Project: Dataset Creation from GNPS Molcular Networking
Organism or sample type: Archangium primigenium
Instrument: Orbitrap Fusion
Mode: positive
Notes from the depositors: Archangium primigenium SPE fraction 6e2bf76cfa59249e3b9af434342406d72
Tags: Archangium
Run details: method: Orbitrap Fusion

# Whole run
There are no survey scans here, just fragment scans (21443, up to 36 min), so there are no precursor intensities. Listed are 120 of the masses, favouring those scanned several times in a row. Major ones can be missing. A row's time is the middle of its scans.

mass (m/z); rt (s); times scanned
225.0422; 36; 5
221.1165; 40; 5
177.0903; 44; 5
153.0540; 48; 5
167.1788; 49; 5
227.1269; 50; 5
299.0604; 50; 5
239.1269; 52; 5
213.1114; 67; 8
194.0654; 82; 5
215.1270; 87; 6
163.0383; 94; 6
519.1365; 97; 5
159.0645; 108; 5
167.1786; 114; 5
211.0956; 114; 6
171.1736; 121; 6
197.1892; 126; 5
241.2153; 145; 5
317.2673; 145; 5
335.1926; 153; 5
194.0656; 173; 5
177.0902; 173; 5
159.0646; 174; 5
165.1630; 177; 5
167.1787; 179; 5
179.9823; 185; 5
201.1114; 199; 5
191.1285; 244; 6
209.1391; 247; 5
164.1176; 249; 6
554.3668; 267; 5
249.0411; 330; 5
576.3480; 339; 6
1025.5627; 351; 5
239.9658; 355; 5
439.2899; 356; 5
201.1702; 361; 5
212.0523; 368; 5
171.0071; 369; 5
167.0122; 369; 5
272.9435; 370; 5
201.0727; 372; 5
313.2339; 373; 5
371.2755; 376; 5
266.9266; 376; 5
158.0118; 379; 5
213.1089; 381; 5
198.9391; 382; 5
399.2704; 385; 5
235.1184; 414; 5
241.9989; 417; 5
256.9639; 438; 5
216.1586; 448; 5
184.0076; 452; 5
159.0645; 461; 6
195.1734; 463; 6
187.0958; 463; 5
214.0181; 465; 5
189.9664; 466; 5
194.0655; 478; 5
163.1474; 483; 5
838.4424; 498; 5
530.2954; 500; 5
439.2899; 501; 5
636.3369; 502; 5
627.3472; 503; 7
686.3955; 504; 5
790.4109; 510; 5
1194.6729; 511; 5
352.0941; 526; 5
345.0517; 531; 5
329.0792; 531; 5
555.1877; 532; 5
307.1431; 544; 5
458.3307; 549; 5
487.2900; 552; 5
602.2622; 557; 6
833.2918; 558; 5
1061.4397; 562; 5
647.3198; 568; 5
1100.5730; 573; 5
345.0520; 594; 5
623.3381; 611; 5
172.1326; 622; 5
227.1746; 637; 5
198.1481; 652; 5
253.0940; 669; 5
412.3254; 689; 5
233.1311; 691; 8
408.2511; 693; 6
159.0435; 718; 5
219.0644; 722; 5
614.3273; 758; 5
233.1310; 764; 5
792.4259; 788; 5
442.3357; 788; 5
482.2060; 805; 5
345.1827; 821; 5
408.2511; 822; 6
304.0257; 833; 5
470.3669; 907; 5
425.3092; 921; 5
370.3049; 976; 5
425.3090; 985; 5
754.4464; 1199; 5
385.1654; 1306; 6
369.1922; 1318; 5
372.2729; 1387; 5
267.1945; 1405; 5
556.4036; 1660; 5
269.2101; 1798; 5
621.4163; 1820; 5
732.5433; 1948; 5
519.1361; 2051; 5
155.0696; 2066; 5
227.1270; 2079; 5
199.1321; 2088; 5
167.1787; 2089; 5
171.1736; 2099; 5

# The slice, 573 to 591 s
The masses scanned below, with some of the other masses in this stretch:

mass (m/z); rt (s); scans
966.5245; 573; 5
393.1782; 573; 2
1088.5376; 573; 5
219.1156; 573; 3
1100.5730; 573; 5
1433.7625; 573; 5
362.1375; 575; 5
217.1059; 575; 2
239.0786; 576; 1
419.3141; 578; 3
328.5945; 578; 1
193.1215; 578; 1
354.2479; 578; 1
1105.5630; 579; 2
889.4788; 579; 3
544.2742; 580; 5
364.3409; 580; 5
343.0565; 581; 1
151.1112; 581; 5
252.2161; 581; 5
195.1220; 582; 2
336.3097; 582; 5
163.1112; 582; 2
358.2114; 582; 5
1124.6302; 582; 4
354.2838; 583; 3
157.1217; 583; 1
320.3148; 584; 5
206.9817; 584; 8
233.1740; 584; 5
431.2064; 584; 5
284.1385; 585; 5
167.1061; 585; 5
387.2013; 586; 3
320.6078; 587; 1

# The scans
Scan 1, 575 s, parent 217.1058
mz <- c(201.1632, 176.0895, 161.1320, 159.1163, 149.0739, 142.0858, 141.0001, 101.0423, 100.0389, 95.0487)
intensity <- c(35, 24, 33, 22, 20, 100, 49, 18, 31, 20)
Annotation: Fragments with one fitting formula: 159.1163 C12H15+, 142.0858 C7H12NO2+, 95.0487 C6H7O+. No confident formula. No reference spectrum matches.

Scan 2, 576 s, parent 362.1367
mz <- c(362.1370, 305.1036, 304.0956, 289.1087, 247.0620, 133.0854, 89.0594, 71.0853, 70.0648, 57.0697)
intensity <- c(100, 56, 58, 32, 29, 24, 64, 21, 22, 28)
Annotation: Tentative composition C22H20NO4+. Estimated probability 0.53.
Peak formulas, by exact mass: 362.1370 C22H20NO4+ (precursor) | 305.1036 C19H15NO3+• | 304.0956 C19H14NO3+ loss of C3H6O | 289.1087 C19H15NO2+• | 247.0620 C16H9NO2+• | 71.0853 C5H11+ | 70.0648 C4H8N+ | 57.0697 C4H9+

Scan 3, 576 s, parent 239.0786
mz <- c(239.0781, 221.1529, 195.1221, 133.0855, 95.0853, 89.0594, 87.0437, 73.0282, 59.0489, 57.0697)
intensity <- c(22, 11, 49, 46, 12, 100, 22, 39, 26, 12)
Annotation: Fragments with one fitting formula: 133.0855 C6H13O3+, 89.0594 C4H9O2+, 87.0437 C4H7O2+, 73.0282 C3H5O2+, 59.0489 C3H7O+, 57.0697 C4H9+. No confident formula. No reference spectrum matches.

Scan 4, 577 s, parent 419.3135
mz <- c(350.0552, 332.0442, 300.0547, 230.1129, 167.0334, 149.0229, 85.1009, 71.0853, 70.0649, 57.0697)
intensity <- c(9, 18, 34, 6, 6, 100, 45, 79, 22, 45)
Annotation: Fragments with one fitting formula: 85.1009 C6H13+, 71.0853 C5H11+, 70.0649 C4H8N+, 57.0697 C4H9+. No confident formula. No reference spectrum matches.

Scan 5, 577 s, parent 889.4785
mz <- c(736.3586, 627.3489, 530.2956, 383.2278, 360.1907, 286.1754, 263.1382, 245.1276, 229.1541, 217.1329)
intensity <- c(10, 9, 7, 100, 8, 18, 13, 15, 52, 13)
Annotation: [M+H]+ of C46H64N8O10; a weak lead is CCC(C)C(NC(=O)C1CCCN1C(=O)CNC(=O)C1CCCN1C(=O)C(Cc1ccccc1)NC(=O)C1CCCN1C(=O)C(Cc1ccc(O)cc1)NC(=O)C(N)C(C)C)C(=O)O or something close to it. Estimated probability 0.51. Class: Carboxylic acids and derivatives.
Peak formulas, by exact mass: 530.2956 C27H40N5O6+ | 263.1382 C14H19N2O3+ | 245.1276 C14H17N2O2+ | 229.1541 C11H21N2O3+ | 217.1329 C13H17N2O+
Possible structures for C46H64N8O10 [M+H]+ (probability): 0.21 CCC(C)C(NC(=O)C1CCCN1C(=O)CNC(=O)C1CCCN1C(=O)C(Cc1ccccc1)NC(=O)C1CCCN1C(=O)C(Cc1ccc(O)cc1)NC(=O)C(N)C(C)C)C(=O)O | 0.79 other

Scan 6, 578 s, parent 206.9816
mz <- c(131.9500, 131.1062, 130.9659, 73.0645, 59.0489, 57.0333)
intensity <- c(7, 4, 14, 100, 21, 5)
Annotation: No confident formula. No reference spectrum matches.

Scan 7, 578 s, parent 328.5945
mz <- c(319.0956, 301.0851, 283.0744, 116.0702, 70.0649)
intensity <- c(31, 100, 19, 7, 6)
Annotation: Fragments with one fitting formula: 116.0702 C5H10NO2+, 70.0649 C4H8N+. No confident formula. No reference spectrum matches.

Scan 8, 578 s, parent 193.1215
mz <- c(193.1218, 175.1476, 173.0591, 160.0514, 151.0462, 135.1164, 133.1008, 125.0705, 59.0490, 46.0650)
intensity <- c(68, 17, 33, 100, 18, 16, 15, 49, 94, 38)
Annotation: Tentative composition C12H17O2+. This spectrum alone may not be enough to confirm it. Much of the strong signal is not assigned to this ion.

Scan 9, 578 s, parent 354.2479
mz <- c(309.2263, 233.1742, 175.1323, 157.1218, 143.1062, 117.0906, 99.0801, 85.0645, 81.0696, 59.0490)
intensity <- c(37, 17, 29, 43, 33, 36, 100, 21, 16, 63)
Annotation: Ion formula C16H36NO7+; adduct and structure open. Estimated probability 0.91.
Peak formulas, by exact mass: 309.2263 C15H33O6+ loss of CH3NO | 233.1742 C12H25O4+ loss of C4H11NO3 | 175.1323 C9H19O3+ loss of C7H17NO4 | 157.1218 C9H17O2+ | 143.1062 C8H15O2+ | 117.0906 C6H13O2+ | 99.0801 C6H11O+ | 85.0645 C5H9O+ | 81.0696 C6H9+ | 59.0490 C3H7O+

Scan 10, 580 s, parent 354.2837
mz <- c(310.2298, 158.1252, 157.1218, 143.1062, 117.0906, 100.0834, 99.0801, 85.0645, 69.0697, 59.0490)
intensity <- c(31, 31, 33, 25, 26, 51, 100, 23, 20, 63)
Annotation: Tentative composition C17H40NO6+. This spectrum alone may not be enough to confirm it. Estimated probability 0.72.
Peak formulas, by exact mass: 157.1218 C9H17O2+ | 143.1062 C8H15O2+ | 117.0906 C6H13O2+ | 99.0801 C6H11O+ | 85.0645 C5H9O+ | 69.0697 C5H9+ | 59.0490 C3H7O+

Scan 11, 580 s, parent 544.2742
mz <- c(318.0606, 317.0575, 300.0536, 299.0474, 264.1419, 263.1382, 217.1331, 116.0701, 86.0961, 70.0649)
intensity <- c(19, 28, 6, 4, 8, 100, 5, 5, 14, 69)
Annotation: Likely formula C27H37N5O7 ([M+H]+, ion C27H38N5O7+). Estimated probability 0.94. Class: Polypeptides.
Peak formulas, by exact mass: 318.0606 C15H12NO7+ | 263.1382 C14H19N2O3+ | 217.1331 C13H17N2O+ | 116.0701 C5H10NO2+ | 86.0961 C5H12N+ | 70.0649 C4H8N+

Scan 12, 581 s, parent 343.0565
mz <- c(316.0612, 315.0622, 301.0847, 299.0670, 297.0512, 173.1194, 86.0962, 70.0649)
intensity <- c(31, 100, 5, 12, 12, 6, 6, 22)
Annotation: Precursor loses CO to 315.0622, CO2 to 299.0670, CH2O2 to 297.0512. Fragments with one fitting formula: 86.0962 C5H12N+, 70.0649 C4H8N+. No confident formula. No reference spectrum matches.

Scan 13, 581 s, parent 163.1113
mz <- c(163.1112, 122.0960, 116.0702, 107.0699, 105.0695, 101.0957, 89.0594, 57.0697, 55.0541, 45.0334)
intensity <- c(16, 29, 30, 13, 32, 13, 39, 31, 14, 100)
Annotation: Ion formula C11H15O+; adduct and structure open. Possibly formed in the source. Estimated probability 0.99.
Peak formulas, by exact mass: 163.1112 C11H15O+ (precursor) | 105.0695 C8H9+ loss of C3H6O | 57.0697 C4H9+ loss of C7H6O | 55.0541 C4H7+ loss of C7H8O | 45.0334 C2H5O+ loss of C9H10

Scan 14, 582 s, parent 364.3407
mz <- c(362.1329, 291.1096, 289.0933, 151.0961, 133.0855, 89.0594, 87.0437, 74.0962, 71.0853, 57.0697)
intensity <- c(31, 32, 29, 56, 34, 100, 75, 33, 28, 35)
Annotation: Tentative composition C20H46NO4+. Estimated probability 0.83.
Peak formulas, by exact mass: 151.0961 C6H15O4+ | 87.0437 C4H7O2+ | 71.0853 C5H11+ | 57.0697 C4H9+

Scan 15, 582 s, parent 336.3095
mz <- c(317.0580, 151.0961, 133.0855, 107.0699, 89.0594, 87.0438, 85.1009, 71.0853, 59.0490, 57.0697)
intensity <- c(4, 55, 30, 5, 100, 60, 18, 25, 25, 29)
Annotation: [M+NH4]+ of C18H38O4; a weak lead is Triethylene Glycol Monododecyl Ether, CCCCCCCCCCCCOCCOCCOCCO or something close to it. Estimated probability 0.50.
Peak formulas, by exact mass: 151.0961 C6H15O4+ loss of C12H27N | 107.0699 C4H11O3+ | 87.0438 C4H7O2+ | 85.1009 C6H13+ | 71.0853 C5H11+ | 59.0490 C3H7O+ | 57.0697 C4H9+

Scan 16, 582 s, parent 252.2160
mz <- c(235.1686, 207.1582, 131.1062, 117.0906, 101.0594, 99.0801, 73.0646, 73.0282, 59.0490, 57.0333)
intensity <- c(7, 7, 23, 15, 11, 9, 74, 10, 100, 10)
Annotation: Likely formula C12H26O4 ([M+NH4]+, ion C12H30NO4+). Estimated probability 0.96.
Peak formulas, by exact mass: 207.1582 C10H23O4+ loss of C2H7N | 131.1062 C7H15O2+ | 117.0906 C6H13O2+ | 101.0594 C5H9O2+ | 99.0801 C6H11O+ | 73.0646 C4H9O+ | 73.0282 C3H5O2+ | 59.0490 C3H7O+ | 57.0333 C3H5O+

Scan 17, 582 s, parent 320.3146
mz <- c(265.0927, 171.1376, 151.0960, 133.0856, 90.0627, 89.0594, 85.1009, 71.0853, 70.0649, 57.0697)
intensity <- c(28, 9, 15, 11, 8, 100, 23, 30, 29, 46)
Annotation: Tentative composition C18H42NO3+. Estimated probability 0.70.
Peak formulas, by exact mass: 171.1376 C10H19O2+ | 85.1009 C6H13+ | 71.0853 C5H11+ | 57.0697 C4H9+

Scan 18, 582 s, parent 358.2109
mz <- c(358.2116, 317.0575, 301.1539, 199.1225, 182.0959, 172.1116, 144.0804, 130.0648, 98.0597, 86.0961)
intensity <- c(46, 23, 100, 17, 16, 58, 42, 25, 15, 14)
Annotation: Likely formula C20H27N3O3 ([M+H]+, ion C20H28N3O3+). Estimated probability 0.96.
Peak formulas, by exact mass: 358.2116 C20H28N3O3+ (precursor) | 301.1539 C17H21N2O3+ loss of C3H7N | 199.1225 C13H15N2+ loss of C7H13NO3 | 182.0959 C13H12N+ loss of C7H16N2O3 | 172.1116 C12H14N+ loss of C8H14N2O3 | 144.0804 C10H10N+ | 130.0648 C9H8N+ | 98.0597 C5H8NO+ | 86.0961 C5H12N+

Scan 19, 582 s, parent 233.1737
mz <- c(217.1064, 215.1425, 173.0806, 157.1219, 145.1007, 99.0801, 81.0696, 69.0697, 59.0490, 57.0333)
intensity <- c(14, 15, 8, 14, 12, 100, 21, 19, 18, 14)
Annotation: Ion formula C12H25O4+; adduct and structure open. Estimated probability 0.97.
Peak formulas, by exact mass: 157.1219 C9H17O2+ loss of C3H8O2 | 145.1007 C11H13+ | 99.0801 C6H11O+ loss of C6H14O3 | 81.0696 C6H9+ | 69.0697 C5H9+ loss of C7H16O4 | 59.0490 C3H7O+ loss of C9H18O3 | 57.0333 C3H5O+ loss of C9H20O3

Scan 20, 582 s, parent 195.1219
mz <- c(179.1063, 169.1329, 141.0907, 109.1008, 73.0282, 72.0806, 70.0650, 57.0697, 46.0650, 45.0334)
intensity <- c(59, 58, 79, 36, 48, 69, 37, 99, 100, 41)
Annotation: Precursor loses 3 H2O to 141.0907. Fragments with one fitting formula: 72.0806 C4H10N+, 70.0650 C4H8N+, 57.0697 C4H9+, 46.0650 C2H8N+, 45.0334 C2H5O+. No confident formula. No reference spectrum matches.

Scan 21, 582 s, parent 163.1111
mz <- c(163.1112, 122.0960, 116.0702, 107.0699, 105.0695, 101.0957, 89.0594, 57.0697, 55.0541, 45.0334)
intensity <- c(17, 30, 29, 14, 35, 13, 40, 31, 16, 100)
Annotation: Ion formula C11H15O+; adduct and structure open. Possibly formed in the source. Estimated probability 0.99.
Peak formulas, by exact mass: 163.1112 C11H15O+ (precursor) | 105.0695 C8H9+ loss of C3H6O | 57.0697 C4H9+ loss of C7H6O | 55.0541 C4H7+ loss of C7H8O | 45.0334 C2H5O+ loss of C9H10

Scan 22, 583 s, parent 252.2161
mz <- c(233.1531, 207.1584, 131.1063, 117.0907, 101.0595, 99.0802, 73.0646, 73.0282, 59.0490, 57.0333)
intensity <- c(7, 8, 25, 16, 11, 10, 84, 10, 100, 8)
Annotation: Likely formula C12H26O4 ([M+NH4]+, ion C12H30NO4+). Estimated probability 0.96.
Peak formulas, by exact mass: 207.1584 C10H23O4+ loss of C2H7N | 131.1063 C7H15O2+ | 117.0907 C6H13O2+ | 101.0595 C5H9O2+ | 99.0802 C6H11O+ | 73.0646 C4H9O+ | 73.0282 C3H5O2+ | 59.0490 C3H7O+ | 57.0333 C3H5O+

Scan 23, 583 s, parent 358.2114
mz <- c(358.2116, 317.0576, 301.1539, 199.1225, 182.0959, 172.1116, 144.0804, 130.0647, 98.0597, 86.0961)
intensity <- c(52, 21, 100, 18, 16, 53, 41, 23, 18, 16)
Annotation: Likely formula C20H27N3O3 ([M+H]+, ion C20H28N3O3+). Estimated probability 0.96.
Peak formulas, by exact mass: 358.2116 C20H28N3O3+ (precursor) | 301.1539 C17H21N2O3+ loss of C3H7N | 199.1225 C13H15N2+ loss of C7H13NO3 | 182.0959 C13H12N+ loss of C7H16N2O3 | 172.1116 C12H14N+ loss of C8H14N2O3 | 144.0804 C10H10N+ | 130.0647 C9H8N+ | 98.0597 C5H8NO+ | 86.0961 C5H12N+

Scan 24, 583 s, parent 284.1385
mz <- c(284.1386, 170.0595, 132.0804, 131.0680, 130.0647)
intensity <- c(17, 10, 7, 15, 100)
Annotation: cyclo(L-Trp-L-Pro), C16H17N3O2, [M+H]+, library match (level 2). SMILES O=C1NC(Cc2c[nH]c3ccccc23)C(=O)N2CCCC12.
Peak formulas, by exact mass: 284.1386 C16H18N3O2+ (precursor) | 170.0595 C11H8NO+ loss of C5H10N2O | 132.0804 C9H10N+ loss of C7H8N2O2 | 130.0647 C9H8N+ indolylmethyl (quinolinium)

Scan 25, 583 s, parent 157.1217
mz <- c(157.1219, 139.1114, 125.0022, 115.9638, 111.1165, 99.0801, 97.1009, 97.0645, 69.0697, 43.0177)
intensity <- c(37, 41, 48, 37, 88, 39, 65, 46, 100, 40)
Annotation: Likely formula C9H16O2 ([M+H]+, ion C9H17O2+). Estimated probability 0.99.
Peak formulas, by exact mass: 157.1219 C9H17O2+ (precursor) | 139.1114 C9H15O+ loss of H2O | 111.1165 C8H15+ loss of CH2O2 | 99.0801 C6H11O+ loss of C3H6O | 97.1009 C7H13+ loss of C2H4O2 | 97.0645 C6H9O+ loss of C3H8O | 69.0697 C5H9+ loss of C4H8O2 | 43.0177 C2H3O+ loss of C7H14O

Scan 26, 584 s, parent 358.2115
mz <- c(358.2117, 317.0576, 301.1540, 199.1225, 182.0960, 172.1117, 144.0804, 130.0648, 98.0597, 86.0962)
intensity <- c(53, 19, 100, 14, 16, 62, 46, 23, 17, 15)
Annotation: Likely formula C20H27N3O3 ([M+H]+, ion C20H28N3O3+). Estimated probability 0.96.
Peak formulas, by exact mass: 358.2117 C20H28N3O3+ (precursor) | 301.1540 C17H21N2O3+ loss of C3H7N | 199.1225 C13H15N2+ loss of C7H13NO3 | 182.0960 C13H12N+ loss of C7H16N2O3 | 172.1117 C12H14N+ loss of C8H14N2O3 | 144.0804 C10H10N+ | 130.0648 C9H8N+ | 98.0597 C5H8NO+ | 86.0962 C5H12N+

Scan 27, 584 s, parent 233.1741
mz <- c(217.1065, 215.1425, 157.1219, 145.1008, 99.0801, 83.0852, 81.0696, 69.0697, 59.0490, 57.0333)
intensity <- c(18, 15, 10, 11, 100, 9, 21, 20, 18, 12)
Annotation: Ion formula C12H25O4+; adduct and structure open. Estimated probability 0.97.
Peak formulas, by exact mass: 157.1219 C9H17O2+ loss of C3H8O2 | 145.1008 C11H13+ | 99.0801 C6H11O+ loss of C6H14O3 | 83.0852 C6H11+ loss of C6H14O4 | 81.0696 C6H9+ | 69.0697 C5H9+ loss of C7H16O4 | 59.0490 C3H7O+ loss of C9H18O3 | 57.0333 C3H5O+ loss of C9H20O3

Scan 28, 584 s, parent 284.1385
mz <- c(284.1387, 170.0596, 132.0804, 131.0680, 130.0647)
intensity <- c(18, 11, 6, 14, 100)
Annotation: C16H17N3O2, seen as [M+H]+. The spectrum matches cyclo(L-Trp-L-Pro), O=C1NC(Cc2c[nH]c3ccccc23)C(=O)N2CCCC12 (MSI level 2).
Peak formulas, by exact mass: 284.1387 C16H18N3O2+ (precursor) | 170.0596 C11H8NO+ loss of C5H10N2O | 132.0804 C9H10N+ loss of C7H8N2O2 | 130.0647 C9H8N+ indolylmethyl (quinolinium)

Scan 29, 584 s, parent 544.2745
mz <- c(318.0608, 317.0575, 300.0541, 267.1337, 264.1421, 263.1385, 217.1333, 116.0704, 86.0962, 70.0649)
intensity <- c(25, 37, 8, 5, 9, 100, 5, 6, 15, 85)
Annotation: Likely formula C27H37N5O7 ([M+H]+, ion C27H38N5O7+). Estimated probability 0.93.
Peak formulas, by exact mass: 267.1337 C13H19N2O4+ | 263.1385 C14H19N2O3+ | 217.1333 C13H17N2O+ | 116.0704 C5H10NO2+ | 86.0962 C5H12N+ | 70.0649 C4H8N+

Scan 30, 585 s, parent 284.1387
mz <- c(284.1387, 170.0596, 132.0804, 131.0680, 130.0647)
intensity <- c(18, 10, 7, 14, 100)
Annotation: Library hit: cyclo(L-Trp-L-Pro); C16H17N3O2; [M+H]+; O=C1NC(Cc2c[nH]c3ccccc23)C(=O)N2CCCC12.
Peak formulas, by exact mass: 284.1387 C16H18N3O2+ (precursor) | 170.0596 C11H8NO+ loss of C5H10N2O | 132.0804 C9H10N+ loss of C7H8N2O2 | 130.0647 C9H8N+ indolylmethyl (quinolinium)

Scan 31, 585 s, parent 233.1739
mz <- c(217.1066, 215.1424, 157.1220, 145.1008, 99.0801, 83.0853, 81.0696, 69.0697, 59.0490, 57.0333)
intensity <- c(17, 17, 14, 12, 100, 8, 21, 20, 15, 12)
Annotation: Ion formula C12H25O4+; adduct and structure open. Estimated probability 0.97.
Peak formulas, by exact mass: 157.1220 C9H17O2+ loss of C3H8O2 | 145.1008 C11H13+ | 99.0801 C6H11O+ loss of C6H14O3 | 83.0853 C6H11+ loss of C6H14O4 | 81.0696 C6H9+ | 69.0697 C5H9+ loss of C7H16O4 | 59.0490 C3H7O+ loss of C9H18O3 | 57.0333 C3H5O+ loss of C9H20O3

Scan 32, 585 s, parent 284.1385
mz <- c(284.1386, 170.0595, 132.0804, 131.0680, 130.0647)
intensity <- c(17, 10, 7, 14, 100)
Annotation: [M+H]+, C16H17N3O2, O=C1C(Cc2c[nH]c3ccccc23)NC(=O)C2CCCN12, cyclo(L-Trp-L-Pro) [level 2].
Peak formulas, by exact mass: 284.1386 C16H18N3O2+ (precursor) | 170.0595 C11H8NO+ loss of C5H10N2O | 132.0804 C9H10N+ loss of C7H8N2O2 | 130.0647 C9H8N+ indolylmethyl (quinolinium)

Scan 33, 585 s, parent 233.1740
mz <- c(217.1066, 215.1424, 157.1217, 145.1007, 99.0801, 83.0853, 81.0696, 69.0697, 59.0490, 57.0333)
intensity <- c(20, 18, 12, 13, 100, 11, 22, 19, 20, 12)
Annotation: Ion formula C12H25O4+; adduct and structure open. Estimated probability 0.97.
Peak formulas, by exact mass: 157.1217 C9H17O2+ loss of C3H8O2 | 145.1007 C11H13+ | 99.0801 C6H11O+ loss of C6H14O3 | 83.0853 C6H11+ loss of C6H14O4 | 81.0696 C6H9+ | 69.0697 C5H9+ loss of C7H16O4 | 59.0490 C3H7O+ loss of C9H18O3 | 57.0333 C3H5O+ loss of C9H20O3

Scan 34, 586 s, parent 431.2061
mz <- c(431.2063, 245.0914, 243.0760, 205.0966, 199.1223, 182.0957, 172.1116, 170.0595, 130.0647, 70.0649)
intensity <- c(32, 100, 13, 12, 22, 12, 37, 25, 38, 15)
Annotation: Candidate ion formulas, none certain: C25H27N4O3+ 0.70. If right, neutral C25H26N4O3, [M+H]+. Assuming C25H27N4O3+: assigned product ions: 245.0914 C13H13N2O3+, 243.0760 C13H11N2O3+, 205.0966 C11H13N2O2+, 199.1223 C13H15N2+, 182.0957 C13H12N+, 172.1116 C12H14N+, 170.0595 C11H8NO+, 130.0647 C9H8N+, 70.0649 C4H8N+. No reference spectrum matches.

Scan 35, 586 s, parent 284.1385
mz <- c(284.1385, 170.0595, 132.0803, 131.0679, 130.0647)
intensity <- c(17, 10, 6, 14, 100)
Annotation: [M+H]+, C16H17N3O2, O=C1NC(Cc2c[nH]c3ccccc23)C(=O)N2CCCC12, cyclo(L-Trp-L-Pro) [level 2].
Peak formulas, by exact mass: 284.1385 C16H18N3O2+ (precursor) | 170.0595 C11H8NO+ loss of C5H10N2O | 132.0803 C9H10N+ loss of C7H8N2O2 | 130.0647 C9H8N+ indolylmethyl (quinolinium)

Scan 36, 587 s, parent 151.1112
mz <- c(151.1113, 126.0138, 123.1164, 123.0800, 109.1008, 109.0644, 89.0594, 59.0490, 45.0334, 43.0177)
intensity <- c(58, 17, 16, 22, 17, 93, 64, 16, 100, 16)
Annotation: Ion formula C10H15O+; adduct and structure open. Possibly formed in the source. Estimated probability 1.00.
Peak formulas, by exact mass: 151.1113 C10H15O+ (precursor) | 123.1164 C9H15+ loss of CO | 123.0800 C8H11O+ loss of C2H4 | 109.1008 C8H13+ loss of C2H2O | 109.0644 C7H9O+ loss of C3H6 | 59.0490 C3H7O+ loss of C7H8 | 45.0334 C2H5O+ loss of C8H10 | 43.0177 C2H3O+ loss of C8H12

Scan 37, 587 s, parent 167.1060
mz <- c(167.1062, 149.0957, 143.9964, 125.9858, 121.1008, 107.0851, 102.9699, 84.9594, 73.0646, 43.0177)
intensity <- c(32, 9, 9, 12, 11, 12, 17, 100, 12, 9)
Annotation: Likely formula C10H14O2 ([M+H]+, ion C10H15O2+).

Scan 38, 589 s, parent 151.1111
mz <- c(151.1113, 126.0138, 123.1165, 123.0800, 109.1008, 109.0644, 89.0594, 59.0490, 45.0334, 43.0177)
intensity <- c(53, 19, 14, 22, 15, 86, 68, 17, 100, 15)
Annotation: Ion formula C10H15O+; adduct and structure open. Possibly formed in the source. Estimated probability 1.00.
Peak formulas, by exact mass: 151.1113 C10H15O+ (precursor) | 123.1165 C9H15+ loss of CO | 123.0800 C8H11O+ loss of C2H4 | 109.1008 C8H13+ loss of C2H2O | 109.0644 C7H9O+ loss of C3H6 | 59.0490 C3H7O+ loss of C7H8 | 45.0334 C2H5O+ loss of C8H10 | 43.0177 C2H3O+ loss of C8H12

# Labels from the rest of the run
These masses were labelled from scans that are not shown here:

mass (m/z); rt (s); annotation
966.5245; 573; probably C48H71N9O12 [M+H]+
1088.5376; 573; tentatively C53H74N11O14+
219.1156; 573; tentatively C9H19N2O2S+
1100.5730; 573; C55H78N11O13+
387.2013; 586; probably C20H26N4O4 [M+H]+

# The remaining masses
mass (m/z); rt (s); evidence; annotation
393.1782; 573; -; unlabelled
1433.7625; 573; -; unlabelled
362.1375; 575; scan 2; tentatively C22H20NO4+
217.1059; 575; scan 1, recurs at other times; unlabelled (perhaps background, or a peak's tail)
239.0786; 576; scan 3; unlabelled
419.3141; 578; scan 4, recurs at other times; unlabelled (perhaps background, or a peak's tail)
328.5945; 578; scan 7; unlabelled
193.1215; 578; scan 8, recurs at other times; tentatively C12H17O2+ (the spectrum may be mixed) (perhaps background, or a peak's tail)
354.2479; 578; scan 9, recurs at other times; C16H36NO7+ (perhaps background, or a peak's tail)
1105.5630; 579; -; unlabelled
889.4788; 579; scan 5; tentatively CCC(C)C(NC(=O)C1CCCN1C(=O)CNC(=O)C1CCCN1C(=O)C(Cc1ccccc1)NC(=O)C1CCCN1C(=O)C(Cc1ccc(O)cc1)NC(=O)C(N)C(C)C)C(=O)O or an isomer, C46H64N8O10 [M+H]+
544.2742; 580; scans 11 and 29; probably C27H37N5O7 [M+H]+
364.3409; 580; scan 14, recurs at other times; tentatively C20H46NO4+ (perhaps background, or a peak's tail)
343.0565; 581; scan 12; unlabelled
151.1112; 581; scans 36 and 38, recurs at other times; C10H15O+ (perhaps background, or a peak's tail)
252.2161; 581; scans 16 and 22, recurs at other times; probably C12H26O4 [M+NH4]+ (perhaps background, or a peak's tail)
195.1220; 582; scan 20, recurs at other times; unlabelled (perhaps background, or a peak's tail)
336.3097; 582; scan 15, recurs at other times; tentatively Triethylene Glycol Monododecyl Ether or an isomer, C18H38O4 [M+NH4]+, usually a lab contaminant (perhaps background, or a peak's tail)
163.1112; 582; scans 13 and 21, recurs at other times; C11H15O+ (perhaps background, or a peak's tail)
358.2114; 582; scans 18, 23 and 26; probably C20H27N3O3 [M+H]+
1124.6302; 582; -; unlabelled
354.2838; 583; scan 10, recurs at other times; tentatively C17H40NO6+ (perhaps background, or a peak's tail)
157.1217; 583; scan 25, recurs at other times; probably C9H16O2 [M+H]+ (perhaps background, or a peak's tail)
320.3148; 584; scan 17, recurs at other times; tentatively C18H42NO3+ (perhaps background, or a peak's tail)
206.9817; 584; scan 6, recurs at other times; unlabelled (perhaps background, or a peak's tail)
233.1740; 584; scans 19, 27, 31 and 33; C12H25O4+
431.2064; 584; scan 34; unlabelled
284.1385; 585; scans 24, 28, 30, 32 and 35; putatively cyclo(L-Trp-L-Pro), C16H17N3O2 [M+H]+
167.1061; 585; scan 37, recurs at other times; probably C10H14O2 [M+H]+ (perhaps background, or a peak's tail)
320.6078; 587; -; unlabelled